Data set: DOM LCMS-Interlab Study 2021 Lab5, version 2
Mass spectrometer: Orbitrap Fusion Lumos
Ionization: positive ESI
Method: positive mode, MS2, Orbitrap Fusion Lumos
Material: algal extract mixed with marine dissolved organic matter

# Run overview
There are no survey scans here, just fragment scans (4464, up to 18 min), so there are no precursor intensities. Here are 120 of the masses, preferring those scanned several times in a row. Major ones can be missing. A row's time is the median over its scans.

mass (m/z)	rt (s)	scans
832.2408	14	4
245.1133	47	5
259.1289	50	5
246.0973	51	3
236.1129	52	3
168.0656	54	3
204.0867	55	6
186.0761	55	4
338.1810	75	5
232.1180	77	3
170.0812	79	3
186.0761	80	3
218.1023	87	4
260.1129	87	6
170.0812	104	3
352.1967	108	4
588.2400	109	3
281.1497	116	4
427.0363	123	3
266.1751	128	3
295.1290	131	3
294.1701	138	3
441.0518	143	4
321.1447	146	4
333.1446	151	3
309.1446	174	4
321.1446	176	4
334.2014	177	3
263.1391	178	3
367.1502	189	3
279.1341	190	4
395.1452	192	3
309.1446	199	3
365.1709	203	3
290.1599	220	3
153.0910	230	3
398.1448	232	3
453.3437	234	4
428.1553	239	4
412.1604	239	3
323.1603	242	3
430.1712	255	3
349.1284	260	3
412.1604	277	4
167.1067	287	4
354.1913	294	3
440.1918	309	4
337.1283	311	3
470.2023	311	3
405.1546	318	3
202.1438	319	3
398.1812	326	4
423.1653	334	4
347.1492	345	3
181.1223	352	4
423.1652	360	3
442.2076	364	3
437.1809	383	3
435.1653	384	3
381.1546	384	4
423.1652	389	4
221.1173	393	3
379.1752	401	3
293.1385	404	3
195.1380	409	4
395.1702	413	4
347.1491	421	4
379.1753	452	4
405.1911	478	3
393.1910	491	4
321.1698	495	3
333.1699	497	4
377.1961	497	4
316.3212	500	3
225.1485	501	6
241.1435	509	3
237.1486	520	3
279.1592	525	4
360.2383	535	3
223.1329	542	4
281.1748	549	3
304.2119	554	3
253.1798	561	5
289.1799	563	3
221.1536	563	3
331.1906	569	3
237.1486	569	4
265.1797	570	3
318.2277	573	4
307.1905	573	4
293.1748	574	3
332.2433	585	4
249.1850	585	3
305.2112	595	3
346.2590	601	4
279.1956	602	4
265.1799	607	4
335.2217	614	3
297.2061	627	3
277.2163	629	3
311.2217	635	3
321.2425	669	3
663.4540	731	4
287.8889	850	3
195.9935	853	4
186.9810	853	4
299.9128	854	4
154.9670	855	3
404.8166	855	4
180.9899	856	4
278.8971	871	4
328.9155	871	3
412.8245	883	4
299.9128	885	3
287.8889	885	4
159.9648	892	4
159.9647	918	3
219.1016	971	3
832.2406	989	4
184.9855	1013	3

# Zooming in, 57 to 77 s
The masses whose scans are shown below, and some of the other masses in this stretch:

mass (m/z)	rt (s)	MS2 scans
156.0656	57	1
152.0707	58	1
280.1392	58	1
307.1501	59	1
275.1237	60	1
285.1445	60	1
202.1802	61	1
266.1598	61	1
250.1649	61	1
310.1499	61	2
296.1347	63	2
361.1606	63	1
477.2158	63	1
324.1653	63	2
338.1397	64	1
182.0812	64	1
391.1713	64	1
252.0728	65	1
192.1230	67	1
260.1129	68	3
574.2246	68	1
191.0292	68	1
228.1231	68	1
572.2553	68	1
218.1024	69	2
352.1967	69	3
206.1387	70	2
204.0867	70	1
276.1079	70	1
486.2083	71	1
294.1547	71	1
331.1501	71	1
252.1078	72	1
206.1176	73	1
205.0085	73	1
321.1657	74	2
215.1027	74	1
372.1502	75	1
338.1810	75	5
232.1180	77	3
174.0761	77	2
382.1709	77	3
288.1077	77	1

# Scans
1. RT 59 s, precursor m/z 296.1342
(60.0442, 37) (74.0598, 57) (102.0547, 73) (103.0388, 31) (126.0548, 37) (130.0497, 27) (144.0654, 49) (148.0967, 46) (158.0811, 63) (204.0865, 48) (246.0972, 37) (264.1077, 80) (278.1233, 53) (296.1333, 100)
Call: Likely formula C11H21NO8 ([M+H]+, ion C11H22NO8+). Estimated probability 0.85.
Peak formulas, by exact mass: 60.0442: C2H6NO+ | 74.0598: C3H8NO+ | 102.0547: C4H8NO2+ | 103.0388: C4H7O3+ | 126.0548: C6H8NO2+ | 130.0497: C5H8NO3+ | 144.0654: C6H10NO3+ | 148.0967: C6H14NO3+ | 158.0811: C7H12NO3+ | 204.0865: C8H14NO5+ loss of C3H8O3 | 246.0972: C10H16NO6+ | 264.1077: C10H18NO7+ loss of CH4O | 278.1233: C11H20NO7+ loss of H2O | 296.1333: precursor

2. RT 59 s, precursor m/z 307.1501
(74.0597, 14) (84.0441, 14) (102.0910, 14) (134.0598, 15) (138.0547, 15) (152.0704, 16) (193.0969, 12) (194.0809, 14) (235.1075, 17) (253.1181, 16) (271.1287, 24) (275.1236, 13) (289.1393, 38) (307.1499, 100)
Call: Likely formula C12H22N2O7 ([M+H]+, ion C12H23N2O7+). Estimated probability 0.93.
Peak formulas, by exact mass: 74.0597: C3H8NO+ | 84.0441: C4H6NO+ | 102.0910: C5H12NO+ | 134.0598: C8H8NO+ | 138.0547: C7H8NO2+ | 152.0704: C8H10NO2+ | 193.0969: C10H13N2O2+ | 194.0809: C10H12NO3+ | 235.1075: C12H15N2O3+ | 253.1181: C12H17N2O4+ loss of 3 H2O | 271.1287: C12H19N2O5+ loss of 2 H2O | 275.1236: C11H19N2O6+ loss of CH4O | 289.1393: C12H21N2O6+ loss of H2O | 307.1499: precursor

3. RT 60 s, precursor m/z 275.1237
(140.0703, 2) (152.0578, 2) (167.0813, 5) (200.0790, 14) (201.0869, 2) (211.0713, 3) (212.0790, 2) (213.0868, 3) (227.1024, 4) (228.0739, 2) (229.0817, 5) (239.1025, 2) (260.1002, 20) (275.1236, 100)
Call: Likely formula C11H18N2O6 ([M+H]+, ion C11H19N2O6+). Estimated probability 0.99.
Peak formulas, by exact mass: 140.0703: C7H10NO2+ | 152.0578: C7H8N2O2+• | 167.0813: C8H11N2O2+ | 200.0790: C8H12N2O4+• | 201.0869: C8H13N2O4+ loss of C3H6O2 | 211.0713: C9H11N2O4+ | 213.0868: C9H13N2O4+ loss of C2H6O2 | 227.1024: C10H15N2O4+ loss of CH4O2 | 228.0739: C9H12N2O5+• | 229.0817: C9H13N2O5+ loss of C2H6O | 239.1025: C11H15N2O4+ loss of 2 H2O | 260.1002: C10H16N2O6+• | 275.1236: precursor

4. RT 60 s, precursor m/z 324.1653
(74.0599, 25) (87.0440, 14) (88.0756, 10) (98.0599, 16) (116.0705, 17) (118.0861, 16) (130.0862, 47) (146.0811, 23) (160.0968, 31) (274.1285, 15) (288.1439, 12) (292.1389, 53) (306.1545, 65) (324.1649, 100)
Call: Likely formula C13H25NO8 ([M+H]+, ion C13H26NO8+). Estimated probability 0.90.
Peak formulas, by exact mass: 74.0599: C3H8NO+ | 87.0440: C4H7O2+ | 88.0756: C4H10NO+ | 98.0599: C5H8NO+ | 116.0705: C5H10NO2+ | 118.0861: C5H12NO2+ | 130.0862: C6H12NO2+ | 146.0811: C6H12NO3+ | 160.0968: C7H14NO3+ | 274.1285: C12H20NO6+ | 288.1439: C13H22NO6+ loss of 2 H2O | 292.1389: C12H22NO7+ loss of CH4O | 306.1545: C13H24NO7+ loss of H2O | 324.1649: precursor

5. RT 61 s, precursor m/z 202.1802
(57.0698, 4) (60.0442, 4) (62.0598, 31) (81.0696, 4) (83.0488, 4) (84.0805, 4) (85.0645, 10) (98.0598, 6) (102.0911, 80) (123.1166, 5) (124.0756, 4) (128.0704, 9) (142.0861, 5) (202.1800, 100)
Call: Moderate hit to 4-Hydroxy-1-(2-hydroxyethyl)-2,2,6,6-tetramethylpiperidine, CC1(C)CC(O)CC(C)(C)N1CCO; C11H23NO2 as [M+H]+. The formula is firmer than the structure.
Peak formulas, by exact mass: 57.0698: C4H9+ | 60.0442: C2H6NO+ | 62.0598: C2H8NO+ | 81.0696: C6H9+ | 84.0805: C5H10N+ | 85.0645: C5H9O+ | 102.0911: C5H12NO+ | 123.1166: C9H15+ | 202.1800: precursor

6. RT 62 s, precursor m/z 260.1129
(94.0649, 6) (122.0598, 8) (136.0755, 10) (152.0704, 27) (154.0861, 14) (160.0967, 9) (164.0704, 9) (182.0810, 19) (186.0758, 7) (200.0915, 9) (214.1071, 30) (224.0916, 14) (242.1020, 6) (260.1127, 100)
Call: Ion formula C11H18NO6+; adduct and structure open. Estimated probability 1.00. Class: Carboxylic acids and derivatives.
Peak formulas, by exact mass: 94.0649: C6H8N+ | 122.0598: C7H8NO+ | 136.0755: C8H10NO+ | 152.0704: C8H10NO2+ | 154.0861: C8H12NO2+ | 160.0967: C7H14NO3+ | 164.0704: C9H10NO2+ | 182.0810: C9H12NO3+ loss of C2H6O3 | 186.0758: C8H12NO4+ loss of C3H6O2 | 200.0915: C9H14NO4+ loss of C2H4O2 | 214.1071: C10H16NO4+ loss of CH2O2 | 224.0916: C11H14NO4+ loss of 2 H2O | 242.1020: C11H16NO5+ loss of H2O | 260.1127: precursor

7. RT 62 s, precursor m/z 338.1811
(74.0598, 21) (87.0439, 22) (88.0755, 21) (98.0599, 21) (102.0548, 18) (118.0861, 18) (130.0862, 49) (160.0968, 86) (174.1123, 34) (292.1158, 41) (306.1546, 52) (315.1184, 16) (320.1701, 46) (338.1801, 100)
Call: Ion formula C14H28NO8+; adduct and structure open. Estimated probability 0.99. Class: Organooxygen compounds.
Peak formulas, by exact mass: 74.0598: C3H8NO+ | 87.0439: C4H7O2+ | 88.0755: C4H10NO+ | 98.0599: C5H8NO+ | 102.0548: C4H8NO2+ | 118.0861: C5H12NO2+ | 130.0862: C6H12NO2+ | 160.0968: C7H14NO3+ | 174.1123: C8H16NO3+ | 306.1546: C13H24NO7+ loss of CH4O | 320.1701: C14H26NO7+ loss of H2O | 338.1801: precursor

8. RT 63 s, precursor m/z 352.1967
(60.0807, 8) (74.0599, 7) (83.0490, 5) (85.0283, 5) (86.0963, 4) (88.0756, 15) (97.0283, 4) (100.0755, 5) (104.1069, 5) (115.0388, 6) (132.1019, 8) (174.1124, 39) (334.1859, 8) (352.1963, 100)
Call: Ion formula C15H30NO8+; adduct and structure open. Estimated probability 0.99. Class: Organooxygen compounds.
Peak formulas, by exact mass: 60.0807: C3H10N+ | 74.0599: C3H8NO+ | 83.0490: C5H7O+ | 85.0283: C4H5O2+ | 86.0963: C5H12N+ | 88.0756: C4H10NO+ | 97.0283: C5H5O2+ | 100.0755: C5H10NO+ | 104.1069: C5H14NO+ | 115.0388: C5H7O3+ | 132.1019: C6H14NO2+ | 174.1124: C8H16NO3+ | 334.1859: C15H28NO7+ loss of H2O | 352.1963: precursor

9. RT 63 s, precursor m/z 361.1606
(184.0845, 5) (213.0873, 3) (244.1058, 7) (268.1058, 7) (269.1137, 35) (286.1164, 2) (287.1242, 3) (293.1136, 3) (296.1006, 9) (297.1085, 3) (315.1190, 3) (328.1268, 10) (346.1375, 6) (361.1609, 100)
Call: Likely formula C15H24N2O8 ([M+H]+, ion C15H25N2O8+). Estimated probability 0.97. Class: Carboxylic acids and derivatives.
Peak formulas, by exact mass: 184.0845: C8H12N2O3+• | 213.0873: C9H13N2O4+ | 244.1058: C10H16N2O5+• | 268.1058: C12H16N2O5+• | 269.1137: C12H17N2O5+ loss of C3H8O3 | 287.1242: C12H19N2O6+ loss of C3H6O2 | 293.1136: C14H17N2O5+ | 296.1006: C13H16N2O6+• | 297.1085: C13H17N2O6+ | 315.1190: C13H19N2O7+ loss of C2H6O | 328.1268: C14H20N2O7+• | 346.1375: C14H22N2O8+• | 361.1609: precursor

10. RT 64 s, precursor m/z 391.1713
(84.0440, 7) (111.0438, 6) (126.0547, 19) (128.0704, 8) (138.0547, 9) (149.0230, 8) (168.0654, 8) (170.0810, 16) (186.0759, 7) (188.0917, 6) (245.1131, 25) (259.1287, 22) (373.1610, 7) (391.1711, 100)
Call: Likely formula C16H26N2O9 ([M+H]+, ion C16H27N2O9+). Estimated probability 0.76.
Peak formulas, by exact mass: 84.0440: C4H6NO+ | 111.0438: C6H7O2+ | 126.0547: C6H8NO2+ | 128.0704: C6H10NO2+ | 138.0547: C7H8NO2+ | 149.0230: C8H5O3+ | 168.0654: C8H10NO3+ | 170.0810: C8H12NO3+ | 186.0759: C8H12NO4+ | 188.0917: C8H14NO4+ | 245.1131: C10H17N2O5+ | 259.1287: C11H19N2O5+ | 373.1610: C16H25N2O8+ loss of H2O | 391.1711: precursor

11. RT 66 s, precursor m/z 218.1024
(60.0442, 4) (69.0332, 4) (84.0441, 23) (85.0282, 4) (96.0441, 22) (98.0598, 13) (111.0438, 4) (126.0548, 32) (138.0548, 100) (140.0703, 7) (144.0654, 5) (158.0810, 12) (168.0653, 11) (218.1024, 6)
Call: Ion formula C9H16NO5+; adduct and structure open. Estimated probability 1.00. Class: Organooxygen compounds. May be an in-source fragment.
Peak formulas, by exact mass: 60.0442: C2H6NO+ | 69.0332: C4H5O+ | 84.0441: C4H6NO+ | 85.0282: C4H5O2+ | 96.0441: C5H6NO+ | 98.0598: C5H8NO+ | 111.0438: C6H7O2+ | 126.0548: C6H8NO2+ loss of C3H8O3 | 138.0548: C7H8NO2+ | 140.0703: C7H10NO2+ loss of C2H6O3 | 144.0654: C6H10NO3+ loss of C3H6O2 | 158.0810: C7H12NO3+ loss of C2H4O2 | 168.0653: C8H10NO3+ | 218.1024: precursor

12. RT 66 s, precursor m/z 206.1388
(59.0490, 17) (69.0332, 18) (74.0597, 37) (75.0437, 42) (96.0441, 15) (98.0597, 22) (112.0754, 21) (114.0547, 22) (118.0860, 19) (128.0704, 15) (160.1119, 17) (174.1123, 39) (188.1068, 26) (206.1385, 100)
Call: Tentative composition C9H20NO4+. Estimated probability 0.82.
Peak formulas, by exact mass: 59.0490: C3H7O+ | 69.0332: C4H5O+ | 74.0597: C3H8NO+ | 75.0437: C3H7O2+ | 96.0441: C5H6NO+ | 98.0597: C5H8NO+ | 112.0754: C6H10NO+ | 118.0860: C5H12NO2+ loss of C4H8O2 | 128.0704: C6H10NO2+ | 174.1123: C8H16NO3+ loss of CH4O | 206.1385: precursor

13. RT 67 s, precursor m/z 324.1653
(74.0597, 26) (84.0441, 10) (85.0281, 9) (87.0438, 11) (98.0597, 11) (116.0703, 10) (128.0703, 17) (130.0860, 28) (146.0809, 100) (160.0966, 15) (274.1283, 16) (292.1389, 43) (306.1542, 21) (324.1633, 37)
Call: Ion formula C13H26NO8+; adduct and structure open. Estimated probability 0.99. Class: Organooxygen compounds.
Peak formulas, by exact mass: 74.0597: C3H8NO+ | 84.0441: C4H6NO+ | 85.0281: C4H5O2+ | 87.0438: C4H7O2+ | 98.0597: C5H8NO+ | 116.0703: C5H10NO2+ | 128.0703: C6H10NO2+ | 130.0860: C6H12NO2+ | 146.0809: C6H12NO3+ | 160.0966: C7H14NO3+ | 274.1283: C12H20NO6+ | 292.1389: C12H22NO7+ loss of CH4O | 306.1542: C13H24NO7+ loss of H2O | 324.1633: precursor

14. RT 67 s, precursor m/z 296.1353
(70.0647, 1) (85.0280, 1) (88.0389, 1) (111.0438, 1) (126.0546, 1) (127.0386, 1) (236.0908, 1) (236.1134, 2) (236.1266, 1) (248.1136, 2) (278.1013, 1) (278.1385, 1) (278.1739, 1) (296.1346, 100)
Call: Tentative composition C12H18N5O4+. This spectrum alone may not be enough to confirm it. Estimated probability 0.73.
Candidates for C12H17N5O4 [M+H]+, with the chance of each: N6,N6-Dimethyladenosine, CN(C)c1ncnc2c1ncn2C1OC(CO)C(O)C1O: 0.27 | none of these: 0.73
Peak formulas, by exact mass: 70.0647: C4H8N+ | 85.0280: C4H5O2+ | 88.0389: C3H6NO2+ | 111.0438: C6H7O2+ | 126.0546: C6H8NO2+ | 127.0386: C6H7O3+ | 236.1134: C10H14N5O2+ loss of C2H4O2 | 236.1266: C11H16N4O2+• | 248.1136: C11H14N5O2+ loss of CH4O2 | 278.1013: C12H14N4O4+• | 296.1346: precursor

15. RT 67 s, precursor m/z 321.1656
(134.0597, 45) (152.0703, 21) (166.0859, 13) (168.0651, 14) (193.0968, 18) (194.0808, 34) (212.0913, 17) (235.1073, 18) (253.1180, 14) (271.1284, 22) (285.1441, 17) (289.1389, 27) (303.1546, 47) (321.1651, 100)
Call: Likely formula C13H24N2O7 ([M+H]+, ion C13H25N2O7+). Estimated probability 0.96.
Peak formulas, by exact mass: 134.0597: C8H8NO+ | 152.0703: C8H10NO2+ | 166.0859: C9H12NO2+ | 168.0651: C8H10NO3+ | 193.0968: C10H13N2O2+ | 194.0808: C10H12NO3+ | 212.0913: C10H14NO4+ | 235.1073: C12H15N2O3+ | 253.1180: C12H17N2O4+ | 271.1284: C12H19N2O5+ | 285.1441: C13H21N2O5+ loss of 2 H2O | 289.1389: C12H21N2O6+ loss of CH4O | 303.1546: C13H23N2O6+ loss of H2O | 321.1651: precursor

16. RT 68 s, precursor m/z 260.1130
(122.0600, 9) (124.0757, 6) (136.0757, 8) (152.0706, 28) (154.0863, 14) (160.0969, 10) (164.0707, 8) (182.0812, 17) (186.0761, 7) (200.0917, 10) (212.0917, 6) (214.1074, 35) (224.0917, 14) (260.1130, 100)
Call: Likely formula C11H17NO6 ([M+H]+, ion C11H18NO6+). Estimated probability 0.97. Class: Carboxylic acids and derivatives.
Peak formulas, by exact mass: 122.0600: C7H8NO+ | 124.0757: C7H10NO+ | 136.0757: C8H10NO+ | 152.0706: C8H10NO2+ | 154.0863: C8H12NO2+ | 160.0969: C7H14NO3+ | 164.0707: C9H10NO2+ | 182.0812: C9H12NO3+ loss of C2H6O3 | 186.0761: C8H12NO4+ loss of C3H6O2 | 200.0917: C9H14NO4+ loss of C2H4O2 | 212.0917: C10H14NO4+ loss of CH4O2 | 214.1074: C10H16NO4+ loss of CH2O2 | 224.0917: C11H14NO4+ loss of 2 H2O | 260.1130: precursor

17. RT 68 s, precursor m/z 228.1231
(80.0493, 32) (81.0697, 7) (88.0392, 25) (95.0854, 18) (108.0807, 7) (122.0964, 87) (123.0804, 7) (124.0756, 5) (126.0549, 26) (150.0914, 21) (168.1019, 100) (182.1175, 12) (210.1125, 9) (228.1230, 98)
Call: Likely formula C11H17NO4 ([M+H]+, ion C11H18NO4+). Estimated probability 0.71. Class: Carboxylic acids and derivatives.
Peak formulas, by exact mass: 80.0493: C5H6N+ | 81.0697: C6H9+ | 88.0392: C3H6NO2+ | 95.0854: C7H11+ | 108.0807: C7H10N+ | 122.0964: C8H12N+ | 123.0804: C8H11O+ | 124.0756: C7H10NO+ | 126.0549: C6H8NO2+ | 150.0914: C9H12NO+ loss of C2H6O3 | 168.1019: C9H14NO2+ loss of C2H4O2 | 182.1175: C10H16NO2+ loss of CH2O2 | 210.1125: C11H16NO3+ loss of H2O | 228.1230: precursor

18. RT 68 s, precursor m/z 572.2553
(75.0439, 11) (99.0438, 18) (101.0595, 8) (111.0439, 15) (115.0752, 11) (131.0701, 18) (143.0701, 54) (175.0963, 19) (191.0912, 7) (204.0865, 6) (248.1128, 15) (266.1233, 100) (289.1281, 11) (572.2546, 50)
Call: Tentative composition C23H42NO15+. Estimated probability 0.67.
Peak formulas, by exact mass: 75.0439: C3H7O2+ | 99.0438: C5H7O2+ | 101.0595: C5H9O2+ | 111.0439: C6H7O2+ | 115.0752: C6H11O2+ | 131.0701: C6H11O3+ | 143.0701: C7H11O3+ | 175.0963: C8H15O4+ | 191.0912: C8H15O5+ | 204.0865: C8H14NO5+ | 248.1128: C10H18NO6+ | 266.1233: C10H20NO7+ | 289.1281: C13H21O7+ | 572.2546: precursor

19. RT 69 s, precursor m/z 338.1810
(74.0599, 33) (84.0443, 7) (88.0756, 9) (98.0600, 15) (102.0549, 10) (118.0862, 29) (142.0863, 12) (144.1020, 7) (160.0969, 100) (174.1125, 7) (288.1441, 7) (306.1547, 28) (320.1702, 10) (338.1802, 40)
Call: Ion formula C14H28NO8+; adduct and structure open. Estimated probability 1.00. Class: Organooxygen compounds.
Peak formulas, by exact mass: 74.0599: C3H8NO+ | 84.0443: C4H6NO+ | 88.0756: C4H10NO+ | 98.0600: C5H8NO+ | 102.0549: C4H8NO2+ | 118.0862: C5H12NO2+ | 142.0863: C7H12NO2+ | 144.1020: C7H14NO2+ | 160.0969: C7H14NO3+ | 174.1125: C8H16NO3+ | 288.1441: C13H22NO6+ | 306.1547: C13H24NO7+ loss of CH4O | 320.1702: C14H26NO7+ loss of H2O | 338.1802: precursor

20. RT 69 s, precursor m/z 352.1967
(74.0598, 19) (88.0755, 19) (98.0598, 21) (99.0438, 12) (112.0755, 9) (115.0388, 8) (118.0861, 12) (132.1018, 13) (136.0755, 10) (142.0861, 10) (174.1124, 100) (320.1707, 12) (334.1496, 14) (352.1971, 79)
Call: Likely formula C15H29NO8 ([M+H]+, ion C15H30NO8+). Estimated probability 0.94. Class: Organooxygen compounds.
Peak formulas, by exact mass: 74.0598: C3H8NO+ | 88.0755: C4H10NO+ | 98.0598: C5H8NO+ | 99.0438: C5H7O2+ | 112.0755: C6H10NO+ | 115.0388: C5H7O3+ | 118.0861: C5H12NO2+ | 132.1018: C6H14NO2+ | 136.0755: C8H10NO+ | 142.0861: C7H12NO2+ | 174.1124: C8H16NO3+ | 320.1707: C14H26NO7+ loss of CH4O | 352.1971: precursor

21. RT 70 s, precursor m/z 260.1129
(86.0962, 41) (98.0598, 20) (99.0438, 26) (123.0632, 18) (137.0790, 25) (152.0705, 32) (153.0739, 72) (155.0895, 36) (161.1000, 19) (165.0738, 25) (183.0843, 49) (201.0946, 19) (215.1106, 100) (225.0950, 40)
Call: Tentative composition C11H18NO6+. A better scan would help confirm this. Much of the strong signal is not assigned to this ion.

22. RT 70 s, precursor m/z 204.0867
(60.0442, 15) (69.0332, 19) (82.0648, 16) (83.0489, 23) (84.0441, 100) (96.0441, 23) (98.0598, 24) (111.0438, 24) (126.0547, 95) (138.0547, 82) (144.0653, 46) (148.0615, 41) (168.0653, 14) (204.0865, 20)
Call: [M+H-H2O]+ of C8H15NO6; a weak lead is N-acetylglucosamine, CC(=O)NC1C(O)OC(CO)C(O)C1O or something close to it. Estimated probability 0.70. Class: Organooxygen compounds.
Candidates, with the chance of each: N-acetylglucosamine, CC(=O)NC1C(O)OC(CO)C(O)C1O as [M+H-H2O]+: 0.27 | N-Acetyl-D-Mannosamine, CC(=O)NC(C=O)C(O)C(O)C(O)CO as [M+H-H2O]+: 0.12 | CC(=O)NC1C2OCC(O2)C(O)C1O as [M+H]+: 0.10 | CC(=O)NC1C(O)C(O)OC(CO)C1O as [M+H-H2O]+: 0.04 | none of these: 0.47
Peak formulas, by exact mass: 60.0442: C2H6NO+ | 69.0332: C4H5O+ | 82.0648: C5H8N+ | 83.0489: C5H7O+ | 84.0441: C4H6NO+ | 96.0441: C5H6NO+ | 98.0598: C5H8NO+ | 111.0438: C6H7O2+ loss of C2H7NO3 | 126.0547: C6H8NO2+ loss of C2H6O3 | 138.0547: C7H8NO2+ | 144.0653: C6H10NO3+ loss of C2H4O2 | 168.0653: C8H10NO3+ loss of 2 H2O | 204.0865: precursor

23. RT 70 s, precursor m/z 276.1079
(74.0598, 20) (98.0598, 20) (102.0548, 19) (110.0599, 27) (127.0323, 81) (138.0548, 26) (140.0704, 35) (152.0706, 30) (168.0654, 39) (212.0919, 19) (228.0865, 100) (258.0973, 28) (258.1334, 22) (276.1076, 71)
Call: Ion formula C11H18NO7+; adduct and structure open. Estimated probability 1.00.
Peak formulas, by exact mass: 74.0598: C3H8NO+ | 98.0598: C5H8NO+ | 102.0548: C4H8NO2+ | 110.0599: C6H8NO+ | 138.0548: C7H8NO2+ | 140.0704: C7H10NO2+ | 152.0706: C8H10NO2+ | 168.0654: C8H10NO3+ | 212.0919: C10H14NO4+ loss of CH2O2 + H2O | 228.0865: C10H14NO5+ loss of CH4O2 | 258.0973: C11H16NO6+ loss of H2O | 276.1076: precursor

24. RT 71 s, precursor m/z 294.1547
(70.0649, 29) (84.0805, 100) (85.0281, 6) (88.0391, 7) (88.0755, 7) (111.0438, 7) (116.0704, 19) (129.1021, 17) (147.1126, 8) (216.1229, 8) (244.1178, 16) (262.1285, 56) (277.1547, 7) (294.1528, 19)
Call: Likely formula C12H23NO7 ([M+H]+, ion C12H24NO7+). Estimated probability 0.96. Class: Organooxygen compounds.
Peak formulas, by exact mass: 70.0649: C4H8N+ | 84.0805: C5H10N+ | 85.0281: C4H5O2+ | 88.0391: C3H6NO2+ | 88.0755: C4H10NO+ | 111.0438: C6H7O2+ | 116.0704: C5H10NO2+ | 216.1229: C10H18NO4+ loss of C2H6O3 | 244.1178: C11H18NO5+ | 262.1285: C11H20NO6+ loss of CH4O | 294.1528: precursor

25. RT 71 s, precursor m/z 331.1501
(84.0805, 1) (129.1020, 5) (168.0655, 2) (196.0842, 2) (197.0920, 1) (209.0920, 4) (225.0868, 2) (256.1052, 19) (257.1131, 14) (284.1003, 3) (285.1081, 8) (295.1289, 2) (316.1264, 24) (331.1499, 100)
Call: Likely formula C14H22N2O7 ([M+H]+, ion C14H23N2O7+). Estimated probability 0.99. Class: Carboxylic acids and derivatives.
Peak formulas, by exact mass: 84.0805: C5H10N+ | 129.1020: C6H13N2O+ | 168.0655: C8H10NO3+ | 197.0920: C9H13N2O3+ | 209.0920: C10H13N2O3+ | 225.0868: C10H13N2O4+ | 256.1052: C11H16N2O5+• | 257.1131: C11H17N2O5+ loss of C3H6O2 | 284.1003: C12H16N2O6+• | 285.1081: C12H17N2O6+ loss of C2H6O | 295.1289: C14H19N2O5+ loss of 2 H2O | 316.1264: C13H20N2O7+• | 331.1499: precursor

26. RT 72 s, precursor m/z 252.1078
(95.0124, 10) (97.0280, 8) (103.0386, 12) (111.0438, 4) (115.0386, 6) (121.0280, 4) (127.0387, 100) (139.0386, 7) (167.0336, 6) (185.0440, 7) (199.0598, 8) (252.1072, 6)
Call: Likely formula C9H14O7 ([M+NH4]+, ion C9H18NO7+). Estimated probability 0.98.
Candidates for C9H14O7 [M+NH4]+, with the chance of each: COC(=O)C1OCOC2C(CO)OCOC12: 0.10 | none of these: 0.90
Peak formulas, by exact mass: 95.0124: C5H3O2+ | 97.0280: C5H5O2+ | 103.0386: C4H7O3+ | 111.0438: C6H7O2+ | 115.0386: C5H7O3+ | 121.0280: C7H5O2+ | 127.0387: C6H7O3+ | 139.0386: C7H7O3+ | 167.0336: C8H7O4+ | 185.0440: C8H9O5+ | 199.0598: C9H11O5+ loss of 2 H2O + NH3 | 252.1072: precursor

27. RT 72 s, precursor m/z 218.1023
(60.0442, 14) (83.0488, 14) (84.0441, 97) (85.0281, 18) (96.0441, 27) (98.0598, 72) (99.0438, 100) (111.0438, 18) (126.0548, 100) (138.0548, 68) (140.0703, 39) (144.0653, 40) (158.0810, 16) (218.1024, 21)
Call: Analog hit: N-Acetyl-D-Mannosamine | CC(=O)NC(C=O)C(O)C(O)C(O)CO | [M+H-H2O]+ | delta +14.0157 | +CH2. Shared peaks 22, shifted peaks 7. That gives C9H16NO5+. The formula is firmer than the structure.
Peak formulas, by exact mass: 60.0442: C2H6NO+ | 83.0488: C5H7O+ | 84.0441: C4H6NO+ | 96.0441: C5H6NO+ | 98.0598: C5H8NO+ | 99.0438: C5H7O2+ | 111.0438: C6H7O2+ | 126.0548: C6H8NO2+ loss of C3H8O3 | 138.0548: C7H8NO2+ | 140.0703: C7H10NO2+ loss of C2H6O3 | 144.0653: C6H10NO3+ loss of C3H6O2 | 158.0810: C7H12NO3+ loss of C2H4O2 | 218.1024: precursor

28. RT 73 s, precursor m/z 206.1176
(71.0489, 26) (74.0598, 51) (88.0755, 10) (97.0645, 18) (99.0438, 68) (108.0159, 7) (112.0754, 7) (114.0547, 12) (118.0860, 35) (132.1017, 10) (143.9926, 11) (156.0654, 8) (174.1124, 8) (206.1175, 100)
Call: Ion formula C12H16NO2+; adduct and structure open. Estimated probability 0.99.
Peak formulas, by exact mass: 71.0489: C4H7O+ | 74.0598: C3H8NO+ | 88.0755: C4H10NO+ | 97.0645: C6H9O+ | 99.0438: C5H7O2+ | 112.0754: C6H10NO+ loss of C6H6O | 114.0547: C5H8NO2+ loss of C7H8 | 118.0860: C5H12NO2+ loss of C7H4 | 206.1175: precursor

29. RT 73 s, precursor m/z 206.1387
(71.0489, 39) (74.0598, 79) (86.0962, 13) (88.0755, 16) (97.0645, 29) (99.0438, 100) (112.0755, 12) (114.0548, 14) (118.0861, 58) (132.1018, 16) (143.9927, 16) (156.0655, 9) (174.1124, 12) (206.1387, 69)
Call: Ion formula C9H20NO4+; adduct and structure open. Estimated probability 0.99.
Peak formulas, by exact mass: 71.0489: C4H7O+ | 74.0598: C3H8NO+ | 86.0962: C5H12N+ | 88.0755: C4H10NO+ | 97.0645: C6H9O+ | 99.0438: C5H7O2+ | 112.0755: C6H10NO+ | 118.0861: C5H12NO2+ loss of C4H8O2 | 132.1018: C6H14NO2+ loss of C3H6O2 | 174.1124: C8H16NO3+ loss of CH4O | 206.1387: precursor

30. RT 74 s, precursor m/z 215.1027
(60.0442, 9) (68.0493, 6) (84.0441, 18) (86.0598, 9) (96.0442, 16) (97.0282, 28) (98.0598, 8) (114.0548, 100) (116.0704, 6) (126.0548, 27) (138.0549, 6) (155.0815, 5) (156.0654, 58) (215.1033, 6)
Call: Ion formula C9H15N2O4+; adduct and structure open. Estimated probability 0.99.
Peak formulas, by exact mass: 60.0442: C2H6NO+ | 68.0493: C4H6N+ | 84.0441: C4H6NO+ | 86.0598: C4H8NO+ | 96.0442: C5H6NO+ | 97.0282: C5H5O2+ | 98.0598: C5H8NO+ | 114.0548: C5H8NO2+ | 116.0704: C5H10NO2+ loss of C4H5NO2 | 126.0548: C6H8NO2+ loss of C3H7NO2 | 138.0549: C7H8NO2+ loss of C2H7NO2 | 155.0815: C7H11N2O2+ loss of C2H4O2 | 156.0654: C7H10NO3+ loss of C2H5NO | 215.1033: precursor

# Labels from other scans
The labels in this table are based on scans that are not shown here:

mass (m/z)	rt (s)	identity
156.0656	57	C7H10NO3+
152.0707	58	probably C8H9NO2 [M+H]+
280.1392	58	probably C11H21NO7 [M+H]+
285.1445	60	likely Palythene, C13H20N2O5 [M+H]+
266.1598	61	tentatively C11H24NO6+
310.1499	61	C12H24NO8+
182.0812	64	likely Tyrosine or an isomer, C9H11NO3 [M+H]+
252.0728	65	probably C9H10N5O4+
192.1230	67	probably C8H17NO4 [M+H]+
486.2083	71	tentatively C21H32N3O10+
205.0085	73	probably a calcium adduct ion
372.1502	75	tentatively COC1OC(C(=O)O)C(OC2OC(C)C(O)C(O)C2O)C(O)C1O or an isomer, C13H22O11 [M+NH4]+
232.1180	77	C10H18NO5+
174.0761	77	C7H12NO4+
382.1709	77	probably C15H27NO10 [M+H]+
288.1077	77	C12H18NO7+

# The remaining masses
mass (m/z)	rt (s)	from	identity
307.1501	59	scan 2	probably C12H22N2O7 [M+H]+
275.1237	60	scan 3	probably C11H18N2O6 [M+H]+
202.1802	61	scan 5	tentatively 4-Hydroxy-1-(2-hydroxyethyl)-2,2,6,6-tetramethylpiperidine or an isomer, C11H23NO2 [M+H]+, usually a lab contaminant
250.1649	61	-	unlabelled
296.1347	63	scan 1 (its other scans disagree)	probably C11H21NO8 [M+H]+
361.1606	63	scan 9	probably C15H24N2O8 [M+H]+
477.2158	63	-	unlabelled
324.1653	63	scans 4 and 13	probably C13H25NO8 [M+H]+
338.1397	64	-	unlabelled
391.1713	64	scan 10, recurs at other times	probably C16H26N2O9 [M+H]+ (perhaps background, or a peak's tail)
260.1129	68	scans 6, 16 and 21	probably C11H17NO6 [M+H]+
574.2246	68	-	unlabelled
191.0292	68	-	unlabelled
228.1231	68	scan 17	probably C11H17NO4 [M+H]+
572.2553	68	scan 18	tentatively C23H42NO15+
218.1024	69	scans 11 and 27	C9H16NO5+
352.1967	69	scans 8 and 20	probably C15H29NO8 [M+H]+
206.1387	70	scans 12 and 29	tentatively C9H20NO4+
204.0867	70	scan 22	tentatively N-acetylglucosamine or an isomer, C8H15NO6 [M+H-H2O]+
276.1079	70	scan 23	C11H18NO7+
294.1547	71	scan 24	probably C12H23NO7 [M+H]+
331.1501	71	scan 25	probably C14H22N2O7 [M+H]+
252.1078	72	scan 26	probably C9H14O7 [M+NH4]+
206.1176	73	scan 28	C12H16NO2+
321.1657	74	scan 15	probably C13H24N2O7 [M+H]+
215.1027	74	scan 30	C9H15N2O4+
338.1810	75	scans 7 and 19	C14H28NO8+